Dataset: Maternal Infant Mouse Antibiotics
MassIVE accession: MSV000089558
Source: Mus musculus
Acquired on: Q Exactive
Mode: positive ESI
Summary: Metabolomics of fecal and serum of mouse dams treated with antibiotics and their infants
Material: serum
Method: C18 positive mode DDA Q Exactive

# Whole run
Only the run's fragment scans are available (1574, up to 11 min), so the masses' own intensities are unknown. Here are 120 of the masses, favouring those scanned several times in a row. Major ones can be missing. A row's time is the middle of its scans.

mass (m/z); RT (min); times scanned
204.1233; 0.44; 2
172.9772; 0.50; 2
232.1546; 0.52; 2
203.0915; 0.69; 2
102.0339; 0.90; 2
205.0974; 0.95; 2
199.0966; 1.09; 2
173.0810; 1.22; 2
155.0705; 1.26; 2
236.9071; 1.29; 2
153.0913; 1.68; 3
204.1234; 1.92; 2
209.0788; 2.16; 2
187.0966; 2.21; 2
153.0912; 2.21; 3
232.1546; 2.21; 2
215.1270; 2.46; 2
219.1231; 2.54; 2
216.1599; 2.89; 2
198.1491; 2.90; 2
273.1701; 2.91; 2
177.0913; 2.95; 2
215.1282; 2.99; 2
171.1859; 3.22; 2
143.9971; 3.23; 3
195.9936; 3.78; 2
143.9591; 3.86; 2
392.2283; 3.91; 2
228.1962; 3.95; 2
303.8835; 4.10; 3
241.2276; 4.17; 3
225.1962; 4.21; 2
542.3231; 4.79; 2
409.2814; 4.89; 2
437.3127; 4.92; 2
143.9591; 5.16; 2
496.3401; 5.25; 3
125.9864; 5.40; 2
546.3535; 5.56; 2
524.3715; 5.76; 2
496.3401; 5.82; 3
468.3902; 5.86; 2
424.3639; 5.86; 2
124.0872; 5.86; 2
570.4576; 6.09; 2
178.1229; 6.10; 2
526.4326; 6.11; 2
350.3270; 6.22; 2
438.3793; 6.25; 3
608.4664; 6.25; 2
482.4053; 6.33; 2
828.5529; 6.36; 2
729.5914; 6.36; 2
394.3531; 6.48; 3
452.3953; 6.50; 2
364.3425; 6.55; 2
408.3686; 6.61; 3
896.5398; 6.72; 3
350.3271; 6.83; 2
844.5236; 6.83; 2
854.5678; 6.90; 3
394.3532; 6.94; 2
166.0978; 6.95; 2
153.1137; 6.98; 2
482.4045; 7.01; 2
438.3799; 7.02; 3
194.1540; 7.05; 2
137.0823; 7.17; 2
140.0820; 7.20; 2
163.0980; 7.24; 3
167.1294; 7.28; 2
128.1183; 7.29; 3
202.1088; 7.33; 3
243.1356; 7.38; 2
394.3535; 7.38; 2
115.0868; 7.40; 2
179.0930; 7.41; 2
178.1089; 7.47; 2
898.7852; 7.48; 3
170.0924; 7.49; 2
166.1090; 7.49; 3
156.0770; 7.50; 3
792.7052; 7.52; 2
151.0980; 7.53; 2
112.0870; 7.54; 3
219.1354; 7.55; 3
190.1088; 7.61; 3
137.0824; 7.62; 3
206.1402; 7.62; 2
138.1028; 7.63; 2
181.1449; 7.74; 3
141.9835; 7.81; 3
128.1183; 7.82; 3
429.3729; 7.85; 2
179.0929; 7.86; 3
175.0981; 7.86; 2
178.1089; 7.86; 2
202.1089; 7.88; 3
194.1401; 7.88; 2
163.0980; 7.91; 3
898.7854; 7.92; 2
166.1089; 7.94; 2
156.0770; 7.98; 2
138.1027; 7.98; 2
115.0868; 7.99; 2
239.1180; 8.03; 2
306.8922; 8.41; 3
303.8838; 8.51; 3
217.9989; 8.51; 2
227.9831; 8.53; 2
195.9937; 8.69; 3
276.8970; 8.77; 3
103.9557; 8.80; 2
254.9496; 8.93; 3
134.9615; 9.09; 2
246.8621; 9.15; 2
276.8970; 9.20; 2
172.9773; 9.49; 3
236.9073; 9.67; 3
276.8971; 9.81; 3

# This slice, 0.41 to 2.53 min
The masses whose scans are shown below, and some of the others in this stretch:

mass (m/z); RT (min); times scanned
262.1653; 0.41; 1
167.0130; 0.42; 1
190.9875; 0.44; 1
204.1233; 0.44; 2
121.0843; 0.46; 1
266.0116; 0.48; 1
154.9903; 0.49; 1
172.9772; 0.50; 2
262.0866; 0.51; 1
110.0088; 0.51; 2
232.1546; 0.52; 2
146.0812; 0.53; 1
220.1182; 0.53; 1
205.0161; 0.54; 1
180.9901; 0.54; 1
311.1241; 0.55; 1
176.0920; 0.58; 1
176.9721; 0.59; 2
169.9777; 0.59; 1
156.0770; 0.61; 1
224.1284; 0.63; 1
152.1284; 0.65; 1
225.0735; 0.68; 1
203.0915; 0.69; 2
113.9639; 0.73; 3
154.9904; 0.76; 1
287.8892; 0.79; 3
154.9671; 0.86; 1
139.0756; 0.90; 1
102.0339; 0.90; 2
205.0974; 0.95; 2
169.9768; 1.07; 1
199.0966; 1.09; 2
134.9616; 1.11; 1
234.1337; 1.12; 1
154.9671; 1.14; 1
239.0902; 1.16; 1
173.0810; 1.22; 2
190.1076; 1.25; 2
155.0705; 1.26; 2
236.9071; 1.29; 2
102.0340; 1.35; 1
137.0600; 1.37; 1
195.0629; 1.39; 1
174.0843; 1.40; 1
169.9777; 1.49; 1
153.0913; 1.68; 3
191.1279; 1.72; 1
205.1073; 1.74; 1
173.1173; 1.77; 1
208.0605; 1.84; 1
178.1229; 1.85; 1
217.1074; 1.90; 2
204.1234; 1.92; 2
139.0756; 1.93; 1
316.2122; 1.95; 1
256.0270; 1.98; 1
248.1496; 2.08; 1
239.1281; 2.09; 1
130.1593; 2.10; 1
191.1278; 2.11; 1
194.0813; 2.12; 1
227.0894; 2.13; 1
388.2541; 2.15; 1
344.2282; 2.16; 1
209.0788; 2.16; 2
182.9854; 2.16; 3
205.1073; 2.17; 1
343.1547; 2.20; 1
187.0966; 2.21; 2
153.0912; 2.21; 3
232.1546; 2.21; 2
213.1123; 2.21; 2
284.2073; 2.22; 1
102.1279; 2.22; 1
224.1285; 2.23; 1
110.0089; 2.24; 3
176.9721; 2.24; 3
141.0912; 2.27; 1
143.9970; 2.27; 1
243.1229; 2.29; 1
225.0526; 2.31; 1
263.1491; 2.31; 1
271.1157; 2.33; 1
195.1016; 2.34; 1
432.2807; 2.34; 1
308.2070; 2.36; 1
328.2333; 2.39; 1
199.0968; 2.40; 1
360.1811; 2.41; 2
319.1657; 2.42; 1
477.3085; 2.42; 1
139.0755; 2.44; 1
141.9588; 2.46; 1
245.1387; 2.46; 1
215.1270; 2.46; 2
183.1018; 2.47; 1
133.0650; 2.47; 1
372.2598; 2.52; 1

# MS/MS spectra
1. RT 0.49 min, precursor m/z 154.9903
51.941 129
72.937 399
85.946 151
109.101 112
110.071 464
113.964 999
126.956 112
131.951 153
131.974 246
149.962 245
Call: Reads as inorganic or metal-containing ion. Estimated probability 0.80.

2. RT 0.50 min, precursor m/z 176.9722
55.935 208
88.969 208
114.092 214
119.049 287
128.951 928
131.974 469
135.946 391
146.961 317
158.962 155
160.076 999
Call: Reads as iron adduct ion (FeC3H7NO4+). Estimated probability 0.90.

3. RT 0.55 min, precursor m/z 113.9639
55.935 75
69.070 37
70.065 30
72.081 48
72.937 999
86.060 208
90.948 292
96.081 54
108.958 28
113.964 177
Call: Reads as iron adduct ion (FeC2H4NO+). Estimated probability 0.97.

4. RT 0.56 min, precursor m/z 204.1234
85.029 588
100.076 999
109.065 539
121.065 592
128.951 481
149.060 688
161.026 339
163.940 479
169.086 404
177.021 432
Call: Tentative composition C9H18NO4+. Estimated probability 0.70.
Peak assignments: 85.029: C4H5O2+ | 109.065: C7H9O+ | 121.065: C8H9O+ | 169.086: C9H13O3+ loss of H2O + NH3

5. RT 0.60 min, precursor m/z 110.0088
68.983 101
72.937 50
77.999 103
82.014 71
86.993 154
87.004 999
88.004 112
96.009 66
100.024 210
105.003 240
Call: Reads as magnesium adduct ion (MgC3H4NO2+). Estimated probability 0.94.

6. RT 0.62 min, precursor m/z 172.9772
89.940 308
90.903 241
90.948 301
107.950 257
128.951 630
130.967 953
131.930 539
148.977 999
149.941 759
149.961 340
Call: Reads as inorganic or metal-containing ion. Estimated probability 0.80.

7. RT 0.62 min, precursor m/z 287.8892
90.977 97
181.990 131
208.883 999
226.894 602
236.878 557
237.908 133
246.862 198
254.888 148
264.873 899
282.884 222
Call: Reads as inorganic or metal-containing ion. Estimated probability 0.80.

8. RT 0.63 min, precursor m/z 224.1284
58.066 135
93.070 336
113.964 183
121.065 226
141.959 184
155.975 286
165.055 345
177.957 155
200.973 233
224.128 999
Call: Ion formula C12H18NO3+; adduct and structure open.

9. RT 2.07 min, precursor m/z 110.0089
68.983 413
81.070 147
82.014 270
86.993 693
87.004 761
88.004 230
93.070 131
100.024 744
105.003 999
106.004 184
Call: Reads as magnesium adduct ion (MgC3H4NO2+). Estimated probability 0.96.

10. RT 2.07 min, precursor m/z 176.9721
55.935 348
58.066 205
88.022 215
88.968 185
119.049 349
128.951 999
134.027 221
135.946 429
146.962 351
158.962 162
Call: Reads as inorganic or metal-containing ion. Estimated probability 0.80.

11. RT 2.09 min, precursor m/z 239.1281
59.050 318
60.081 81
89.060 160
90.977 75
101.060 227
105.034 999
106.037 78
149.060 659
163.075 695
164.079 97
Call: Tentative composition C13H19O4+. Estimated probability 0.71.
Peak assignments: 59.050: C3H7O+ | 89.060: C4H9O2+ | 101.060: C5H9O2+ | 105.034: C7H5O+ | 149.060: C9H9O2+ loss of C4H10O2 | 163.075: C10H11O2+ loss of C3H8O2

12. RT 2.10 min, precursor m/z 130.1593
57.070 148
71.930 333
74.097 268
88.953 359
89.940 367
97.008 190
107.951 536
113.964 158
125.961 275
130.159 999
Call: Tentative composition C8H20N+. A better scan would help confirm this. Some main peaks are unassigned, so the spectrum may be mixed.

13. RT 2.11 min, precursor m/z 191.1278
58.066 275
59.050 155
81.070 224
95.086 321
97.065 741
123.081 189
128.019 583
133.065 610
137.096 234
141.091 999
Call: C9H19O4+; most likely C9H18O4 as [M+H]+. No structure assigned. Estimated probability 0.86.
Peak assignments: 59.050: C3H7O+ | 81.070: C6H9+ | 95.086: C7H11+ | 97.065: C6H9O+ | 123.081: C8H11O+ | 137.096: C9H13O+ loss of 3 H2O | 141.091: C8H13O2+

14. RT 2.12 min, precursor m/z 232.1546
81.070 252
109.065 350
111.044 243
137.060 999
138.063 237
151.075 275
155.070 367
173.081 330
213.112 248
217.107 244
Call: C11H22NO4+; most likely C11H18O4 as [M+NH4]+. No structure assigned. Estimated probability 0.79.
Peak assignments: 81.070: C6H9+ | 109.065: C7H9O+ | 111.044: C6H7O2+ | 137.060: C8H9O2+ | 151.075: C9H11O2+ | 155.070: C8H11O3+ | 173.081: C8H13O4+ loss of C3H9N

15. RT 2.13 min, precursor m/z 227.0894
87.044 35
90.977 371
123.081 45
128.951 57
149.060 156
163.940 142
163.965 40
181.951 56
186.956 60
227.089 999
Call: Ion formula C9H16NaO5+; adduct and structure open. Another ion of the same compound would help confirm this.

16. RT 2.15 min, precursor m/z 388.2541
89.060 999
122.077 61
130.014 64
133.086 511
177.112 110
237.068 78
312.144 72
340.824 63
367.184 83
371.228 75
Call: [M+NH4]+ of C16H34O9, probably Octaethylene glycol, OCCOCCOCCOCCOCCOCCOCCOCCO. Estimated probability 0.88. Class: Organooxygen compounds.
Peak assignments: 89.060: C4H9O2+ (*CCOCCO) | 133.086: C6H13O3+ (*CCOCCOCCO) | 177.112: C8H17O4+ (*CCOCCOCCOCCO) | 371.228: C16H35O9+ loss of NH3
Chance of each structure for C16H34O9 [M+NH4]+: Octaethylene glycol, OCCOCCOCCOCCOCCOCCOCCOCCO (88%) | something else (12%)

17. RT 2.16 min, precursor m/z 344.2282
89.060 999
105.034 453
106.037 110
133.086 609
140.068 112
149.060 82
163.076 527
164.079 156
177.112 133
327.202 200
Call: [M+NH4]+ of C14H30O8, probably heptaethylene glycol, OCCOCCOCCOCCOCCOCCOCCO. Estimated probability 0.88. Class: Organooxygen compounds.
Peak assignments: 89.060: C4H9O2+ (*CCOCCO) | 105.034: C7H5O+ | 133.086: C6H13O3+ (*CCOCCOCCO) | 149.060: C9H9O2+ | 163.076: C10H11O2+ | 177.112: C8H17O4+ (*CCOCCOCCOCCO) | 327.202: C14H31O8+ loss of NH3
Chance of each structure for C14H30O8 [M+NH4]+: heptaethylene glycol, OCCOCCOCCOCCOCCOCCOCCO (88%) | something else (12%)

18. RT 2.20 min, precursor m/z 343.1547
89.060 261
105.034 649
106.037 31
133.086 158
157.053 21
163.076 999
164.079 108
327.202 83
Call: [M+H]+ of C20H22O5; best candidate, uncertain: Di(propylene glycol) dibenzoate, CC(COCC(C)OC(=O)c1ccccc1)OC(=O)c1ccccc1. Estimated probability 0.59. Class: Benzene and substituted derivatives.
Peak assignments: 105.034: C7H5O+ | 163.076: C10H11O2+
Chance of each structure for C20H22O5 [M+H]+: Di(propylene glycol) dibenzoate, CC(COCC(C)OC(=O)c1ccccc1)OC(=O)c1ccccc1 (59%) | 2-(2-benzoyloxypropoxy)propyl benzoate, CC(COC(=O)c1ccccc1)OCC(C)OC(=O)c1ccccc1 (11%) | 3-(3-benzoyloxypropoxy)propyl benzoate, O=C(OCCCOCCCOC(=O)c1ccccc1)c1ccccc1 (10%) | 2-(1-benzoyloxypropan-2-yloxy)propyl benzoate, CC(COC(=O)c1ccccc1)OC(C)COC(=O)c1ccccc1 (9%) | something else (11%)

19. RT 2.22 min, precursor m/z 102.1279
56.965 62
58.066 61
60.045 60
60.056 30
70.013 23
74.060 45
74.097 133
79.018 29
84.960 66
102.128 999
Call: C6H16N+; most likely C6H15N as [M+H]+. No structure assigned.

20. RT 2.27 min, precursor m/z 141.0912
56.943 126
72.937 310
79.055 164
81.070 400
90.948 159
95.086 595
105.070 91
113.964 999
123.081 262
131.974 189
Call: Ion formula C8H13O2+; adduct and structure open. Some main peaks are unassigned, so the spectrum may be mixed.

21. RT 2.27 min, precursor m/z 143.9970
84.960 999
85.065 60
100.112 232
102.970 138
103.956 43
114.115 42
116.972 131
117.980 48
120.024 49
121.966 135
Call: Reads as inorganic or metal-containing ion. Estimated probability 0.80.

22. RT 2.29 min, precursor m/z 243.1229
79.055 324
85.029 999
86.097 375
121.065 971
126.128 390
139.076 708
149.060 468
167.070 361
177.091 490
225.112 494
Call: Neutral losses: H2O to 225.112. Small ions: 139.076 C8H11O2+, 121.065 C8H9O+, 86.097 C5H12N+, 85.029 C4H5O2+, 79.055 C6H7+.

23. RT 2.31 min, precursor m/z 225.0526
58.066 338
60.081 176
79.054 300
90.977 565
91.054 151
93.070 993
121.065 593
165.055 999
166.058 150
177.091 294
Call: Ion formula C9H14KO4+; adduct and structure open. Another ion of the same compound would help confirm this.

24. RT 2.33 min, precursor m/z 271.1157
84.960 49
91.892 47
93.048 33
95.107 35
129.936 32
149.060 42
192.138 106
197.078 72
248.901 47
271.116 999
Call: Ion formula C11H20NaO6+; adduct and structure open. Another ion of the same compound would help confirm this.

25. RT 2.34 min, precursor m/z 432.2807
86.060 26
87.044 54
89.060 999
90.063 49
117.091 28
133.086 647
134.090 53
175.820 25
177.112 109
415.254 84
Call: [M+NH4]+ of C18H38O10, probably Nonaethylene glycol, OCCOCCOCCOCCOCCOCCOCCOCCOCCO. Estimated probability 0.86. Class: Organooxygen compounds.
Peak assignments: 87.044: C4H7O2+ | 89.060: C4H9O2+ (*CCOCCO) | 133.086: C6H13O3+ (*CCOCCOCCO) | 177.112: C8H17O4+ (*CCOCCOCCOCCO) | 415.254: C18H39O10+ loss of NH3
Chance of each structure for C18H38O10 [M+NH4]+: Nonaethylene glycol, OCCOCCOCCOCCOCCOCCOCCOCCOCCO (86%) | something else (14%)

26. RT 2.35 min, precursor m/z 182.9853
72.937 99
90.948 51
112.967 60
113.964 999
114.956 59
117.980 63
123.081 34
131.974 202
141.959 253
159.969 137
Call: Reads as inorganic or metal-containing ion. Estimated probability 0.80.

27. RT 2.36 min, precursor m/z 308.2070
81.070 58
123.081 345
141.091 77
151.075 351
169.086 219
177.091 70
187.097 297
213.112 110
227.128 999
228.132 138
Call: C14H30NO6+; most likely C14H26O6 as [M+NH4]+. No structure assigned. Estimated probability 0.78.
Peak assignments: 81.070: C6H9+ | 123.081: C8H11O+ | 141.091: C8H13O2+ | 151.075: C9H11O2+ | 169.086: C9H13O3+ | 177.091: C11H13O2+ | 213.112: C11H17O4+ | 227.128: C12H19O4+

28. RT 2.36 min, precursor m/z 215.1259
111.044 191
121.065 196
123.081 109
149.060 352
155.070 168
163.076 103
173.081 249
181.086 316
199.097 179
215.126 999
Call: Small ions: 155.070 C8H11O3+.

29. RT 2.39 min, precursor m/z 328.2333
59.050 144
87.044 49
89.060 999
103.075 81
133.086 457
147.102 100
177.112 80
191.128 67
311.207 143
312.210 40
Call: [M+NH4]+ of C14H30O7; best candidate, uncertain: COCCOCCOCCOCCOCCOCCOC. Estimated probability 0.60. Class: Organooxygen compounds.
Peak assignments: 59.050: C3H7O+ | 87.044: C4H7O2+ | 89.060: C4H9O2+ | 103.075: C5H11O2+ | 133.086: C6H13O3+ | 147.102: C7H15O3+ | 177.112: C8H17O4+ | 311.207: C14H31O7+ loss of NH3
Chance of each structure for C14H30O7 [M+NH4]+: COCCOCCOCCOCCOCCOCCOC (60%) | something else (40%)

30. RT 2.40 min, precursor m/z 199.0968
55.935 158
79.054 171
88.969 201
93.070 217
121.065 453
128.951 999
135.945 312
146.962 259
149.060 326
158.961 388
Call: C10H15O4+; most likely C10H14O4 as [M+H]+. No structure assigned. Some main peaks are unassigned, so the spectrum may be mixed.

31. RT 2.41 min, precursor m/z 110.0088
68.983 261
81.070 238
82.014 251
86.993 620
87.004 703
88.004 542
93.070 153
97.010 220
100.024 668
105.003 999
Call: Reads as magnesium adduct ion (MgC3H4NO2+). Estimated probability 0.96.

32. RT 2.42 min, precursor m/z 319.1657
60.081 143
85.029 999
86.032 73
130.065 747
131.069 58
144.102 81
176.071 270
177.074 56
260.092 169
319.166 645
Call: [M+H]+ of C17H22N2O4; best candidate, uncertain: C[N+](C)(C)CC(CC(=O)[O-])OC(=O)Cc1c[nH]c2ccccc12. Estimated probability 0.62. Class: Indoles and derivatives.
Peak assignments: 60.081: C3H10N+ | 85.029: C4H5O2+ | 130.065: C9H8N+ | 144.102: C7H14NO2+ | 176.071: C10H10NO2+ | 260.092: C14H14NO4+ loss of C3H9N | 319.166: precursor
Chance of each structure for C17H22N2O4 [M+H]+: C[N+](C)(C)CC(CC(=O)[O-])OC(=O)Cc1c[nH]c2ccccc12 (62%) | something else (38%)

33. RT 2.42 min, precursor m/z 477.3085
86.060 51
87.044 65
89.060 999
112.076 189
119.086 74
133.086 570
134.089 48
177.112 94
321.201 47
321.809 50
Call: [M+NH4]+ of C20H42O11; best candidate, uncertain: decaethylene glycol, OCCOCCOCCOCCOCCOCCOCCOCCOCCOCCO. The selected precursor is its M+1 isotope peak. Estimated probability 0.57.

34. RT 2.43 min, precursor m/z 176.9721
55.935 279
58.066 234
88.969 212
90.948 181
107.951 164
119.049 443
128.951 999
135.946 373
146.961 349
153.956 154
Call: Reads as inorganic or metal-containing ion. Estimated probability 0.80.

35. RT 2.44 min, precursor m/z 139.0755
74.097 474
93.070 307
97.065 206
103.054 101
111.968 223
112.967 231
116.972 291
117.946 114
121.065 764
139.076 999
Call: C8H11O2+; most likely C8H10O2 as [M+H]+. No structure assigned.

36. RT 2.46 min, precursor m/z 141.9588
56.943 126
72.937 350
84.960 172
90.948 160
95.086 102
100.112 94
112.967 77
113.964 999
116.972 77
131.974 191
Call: Reads as inorganic or metal-containing ion. Estimated probability 0.80.

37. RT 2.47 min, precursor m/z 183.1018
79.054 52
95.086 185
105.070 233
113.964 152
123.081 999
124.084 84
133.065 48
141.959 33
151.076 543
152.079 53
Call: Ion formula C10H15O3+; adduct and structure open. May be an in-source fragment. Estimated probability 1.00.
Peak assignments: 79.054: C6H7+ | 95.086: C7H11+ loss of C3H4O3 | 105.070: C8H9+ loss of C2H6O3 | 123.081: C8H11O+ loss of C2H4O2 | 133.065: C9H9O+ | 151.076: C9H11O2+ loss of CH4O

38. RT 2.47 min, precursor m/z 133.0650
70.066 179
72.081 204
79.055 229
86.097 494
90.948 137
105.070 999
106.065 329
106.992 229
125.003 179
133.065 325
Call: Neutral losses: CO to 105.070. Small ions: 105.070 C8H9+, 86.097 C5H12N+, 79.055 C6H7+, 72.081 C4H10N+, 70.066 C4H8N+.

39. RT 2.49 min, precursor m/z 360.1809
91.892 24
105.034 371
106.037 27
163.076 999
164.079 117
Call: [M+NH4]+ of C20H22O5; best candidate, uncertain: Di(propylene glycol) dibenzoate, CC(COCC(C)OC(=O)c1ccccc1)OC(=O)c1ccccc1. Estimated probability 0.63. Class: Benzene and substituted derivatives.
Peak assignments: 105.034: C7H5O+ | 163.076: C10H11O2+
Chance of each structure for C20H22O5 [M+NH4]+: Di(propylene glycol) dibenzoate, CC(COCC(C)OC(=O)c1ccccc1)OC(=O)c1ccccc1 (63%) | 2-(2-benzoyloxypropoxy)propyl benzoate, CC(COC(=O)c1ccccc1)OCC(C)OC(=O)c1ccccc1 (14%) | 2-(1-benzoyloxypropan-2-yloxy)propyl benzoate, CC(COC(=O)c1ccccc1)OC(C)COC(=O)c1ccccc1 (6%) | 3-(3-benzoyloxypropoxy)propyl benzoate, O=C(OCCCOCCCOC(=O)c1ccccc1)c1ccccc1 (4%) | something else (13%)

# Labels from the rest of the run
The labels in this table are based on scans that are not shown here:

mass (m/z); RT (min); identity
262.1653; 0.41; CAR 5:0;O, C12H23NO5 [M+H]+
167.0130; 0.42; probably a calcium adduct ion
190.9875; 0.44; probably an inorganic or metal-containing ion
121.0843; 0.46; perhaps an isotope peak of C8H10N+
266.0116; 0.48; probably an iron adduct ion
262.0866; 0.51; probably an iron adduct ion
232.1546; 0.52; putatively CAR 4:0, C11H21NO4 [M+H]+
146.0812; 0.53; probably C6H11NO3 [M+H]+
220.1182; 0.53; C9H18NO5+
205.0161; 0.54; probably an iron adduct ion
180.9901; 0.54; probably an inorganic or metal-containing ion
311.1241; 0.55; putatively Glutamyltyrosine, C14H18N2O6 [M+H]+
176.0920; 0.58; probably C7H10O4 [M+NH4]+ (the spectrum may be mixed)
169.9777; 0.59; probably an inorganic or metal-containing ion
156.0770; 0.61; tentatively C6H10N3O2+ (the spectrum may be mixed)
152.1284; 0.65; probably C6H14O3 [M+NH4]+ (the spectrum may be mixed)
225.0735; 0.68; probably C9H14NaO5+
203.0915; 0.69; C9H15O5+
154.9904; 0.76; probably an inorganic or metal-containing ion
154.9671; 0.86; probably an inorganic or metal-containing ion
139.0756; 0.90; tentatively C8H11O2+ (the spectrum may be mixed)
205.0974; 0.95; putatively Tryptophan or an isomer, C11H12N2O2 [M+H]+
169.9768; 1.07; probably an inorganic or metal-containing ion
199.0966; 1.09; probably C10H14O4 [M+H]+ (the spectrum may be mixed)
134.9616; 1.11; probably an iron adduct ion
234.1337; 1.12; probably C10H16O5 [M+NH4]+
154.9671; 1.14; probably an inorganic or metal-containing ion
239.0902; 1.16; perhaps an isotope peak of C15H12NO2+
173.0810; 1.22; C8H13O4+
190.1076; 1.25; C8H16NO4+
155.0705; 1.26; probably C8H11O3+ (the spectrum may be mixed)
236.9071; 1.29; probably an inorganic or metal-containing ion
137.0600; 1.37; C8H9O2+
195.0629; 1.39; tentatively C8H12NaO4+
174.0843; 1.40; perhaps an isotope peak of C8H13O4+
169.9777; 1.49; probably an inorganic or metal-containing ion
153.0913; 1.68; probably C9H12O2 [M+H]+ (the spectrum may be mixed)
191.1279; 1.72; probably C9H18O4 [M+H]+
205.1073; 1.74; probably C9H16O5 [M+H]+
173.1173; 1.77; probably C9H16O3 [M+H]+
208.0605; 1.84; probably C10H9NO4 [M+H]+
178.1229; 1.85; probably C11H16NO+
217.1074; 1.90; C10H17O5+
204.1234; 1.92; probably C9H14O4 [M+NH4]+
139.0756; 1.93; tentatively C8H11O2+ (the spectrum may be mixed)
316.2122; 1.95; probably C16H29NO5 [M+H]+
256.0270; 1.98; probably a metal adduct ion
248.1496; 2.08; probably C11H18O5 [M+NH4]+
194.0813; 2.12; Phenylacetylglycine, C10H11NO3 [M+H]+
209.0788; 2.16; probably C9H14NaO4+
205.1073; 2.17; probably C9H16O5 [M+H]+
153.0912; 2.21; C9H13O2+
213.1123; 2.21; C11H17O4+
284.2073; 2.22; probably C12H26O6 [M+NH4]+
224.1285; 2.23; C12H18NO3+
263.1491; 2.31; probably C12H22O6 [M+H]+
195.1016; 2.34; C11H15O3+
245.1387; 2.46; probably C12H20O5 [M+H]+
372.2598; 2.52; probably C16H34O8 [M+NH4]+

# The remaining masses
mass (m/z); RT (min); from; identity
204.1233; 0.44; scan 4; tentatively C9H18NO4+
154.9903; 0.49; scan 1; probably an inorganic or metal-containing ion
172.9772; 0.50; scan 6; probably an inorganic or metal-containing ion
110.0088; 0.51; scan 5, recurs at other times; probably a magnesium adduct ion (perhaps background, or a peak's tail)
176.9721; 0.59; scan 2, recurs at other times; probably an iron adduct ion (perhaps background, or a peak's tail)
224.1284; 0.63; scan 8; probably C12H18NO3+
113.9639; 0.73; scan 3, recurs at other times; probably an iron adduct ion (perhaps background, or a peak's tail)
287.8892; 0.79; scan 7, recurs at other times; probably an inorganic or metal-containing ion (perhaps background, or a peak's tail)
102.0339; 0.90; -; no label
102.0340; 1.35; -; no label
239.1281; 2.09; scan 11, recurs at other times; tentatively C13H19O4+ (perhaps background, or a peak's tail)
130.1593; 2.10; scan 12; tentatively C8H20N+ (the spectrum may be mixed)
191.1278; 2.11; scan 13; probably C9H18O4 [M+H]+
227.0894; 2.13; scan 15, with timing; probably [M+Na]+ of the molecule that gives 205.1073 (C9H16O5)
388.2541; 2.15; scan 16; likely Octaethylene glycol, C16H34O9 [M+NH4]+, usually a lab contaminant
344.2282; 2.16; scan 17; likely heptaethylene glycol, C14H30O8 [M+NH4]+, usually a lab contaminant
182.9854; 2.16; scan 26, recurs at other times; probably an inorganic or metal-containing ion (perhaps background, or a peak's tail)
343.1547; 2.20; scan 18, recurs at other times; tentatively Di(propylene glycol) dibenzoate, C20H22O5 [M+H]+, usually a lab contaminant (perhaps background, or a peak's tail)
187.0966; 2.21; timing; probably [M+H-H2O]+ of the molecule that gives 205.1073 (C9H16O5)
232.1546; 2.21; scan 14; probably C11H18O4 [M+NH4]+
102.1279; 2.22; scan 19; probably C6H15N [M+H]+
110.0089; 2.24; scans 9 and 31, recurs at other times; probably a magnesium adduct ion (perhaps background, or a peak's tail)
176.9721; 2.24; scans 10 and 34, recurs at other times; probably an inorganic or metal-containing ion (perhaps background, or a peak's tail)
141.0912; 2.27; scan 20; probably C8H13O2+ (the spectrum may be mixed)
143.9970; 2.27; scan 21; probably an inorganic or metal-containing ion
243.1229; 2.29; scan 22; no label
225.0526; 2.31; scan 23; probably C9H14KO4+
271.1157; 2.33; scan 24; probably C11H20NaO6+
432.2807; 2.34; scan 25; likely Nonaethylene glycol, C18H38O10 [M+NH4]+, usually a lab contaminant
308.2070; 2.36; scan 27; probably C14H26O6 [M+NH4]+
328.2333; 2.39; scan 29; tentatively COCCOCCOCCOCCOCCOCCOC, C14H30O7 [M+NH4]+, usually a lab contaminant
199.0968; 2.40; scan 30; probably C10H14O4 [M+H]+ (the spectrum may be mixed)
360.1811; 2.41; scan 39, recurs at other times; tentatively Di(propylene glycol) dibenzoate, C20H22O5 [M+NH4]+, usually a lab contaminant (perhaps background, or a peak's tail)
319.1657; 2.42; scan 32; tentatively C[N+](C)(C)CC(CC(=O)[O-])OC(=O)Cc1c[nH]c2ccccc12, C17H22N2O4 [M+H]+
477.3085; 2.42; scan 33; perhaps an isotope peak of C20H46NO11+
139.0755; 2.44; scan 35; probably C8H10O2 [M+H]+
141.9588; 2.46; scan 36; probably an inorganic or metal-containing ion
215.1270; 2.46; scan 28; no label
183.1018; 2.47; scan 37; C10H15O3+
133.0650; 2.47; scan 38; no label

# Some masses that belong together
- At 2.17 min, 3 masses probably come from one molecule, C9H16O5: 205.1073 [M+H]+, 227.0894 [M+Na]+ and 187.0966 [M+H-H2O]+.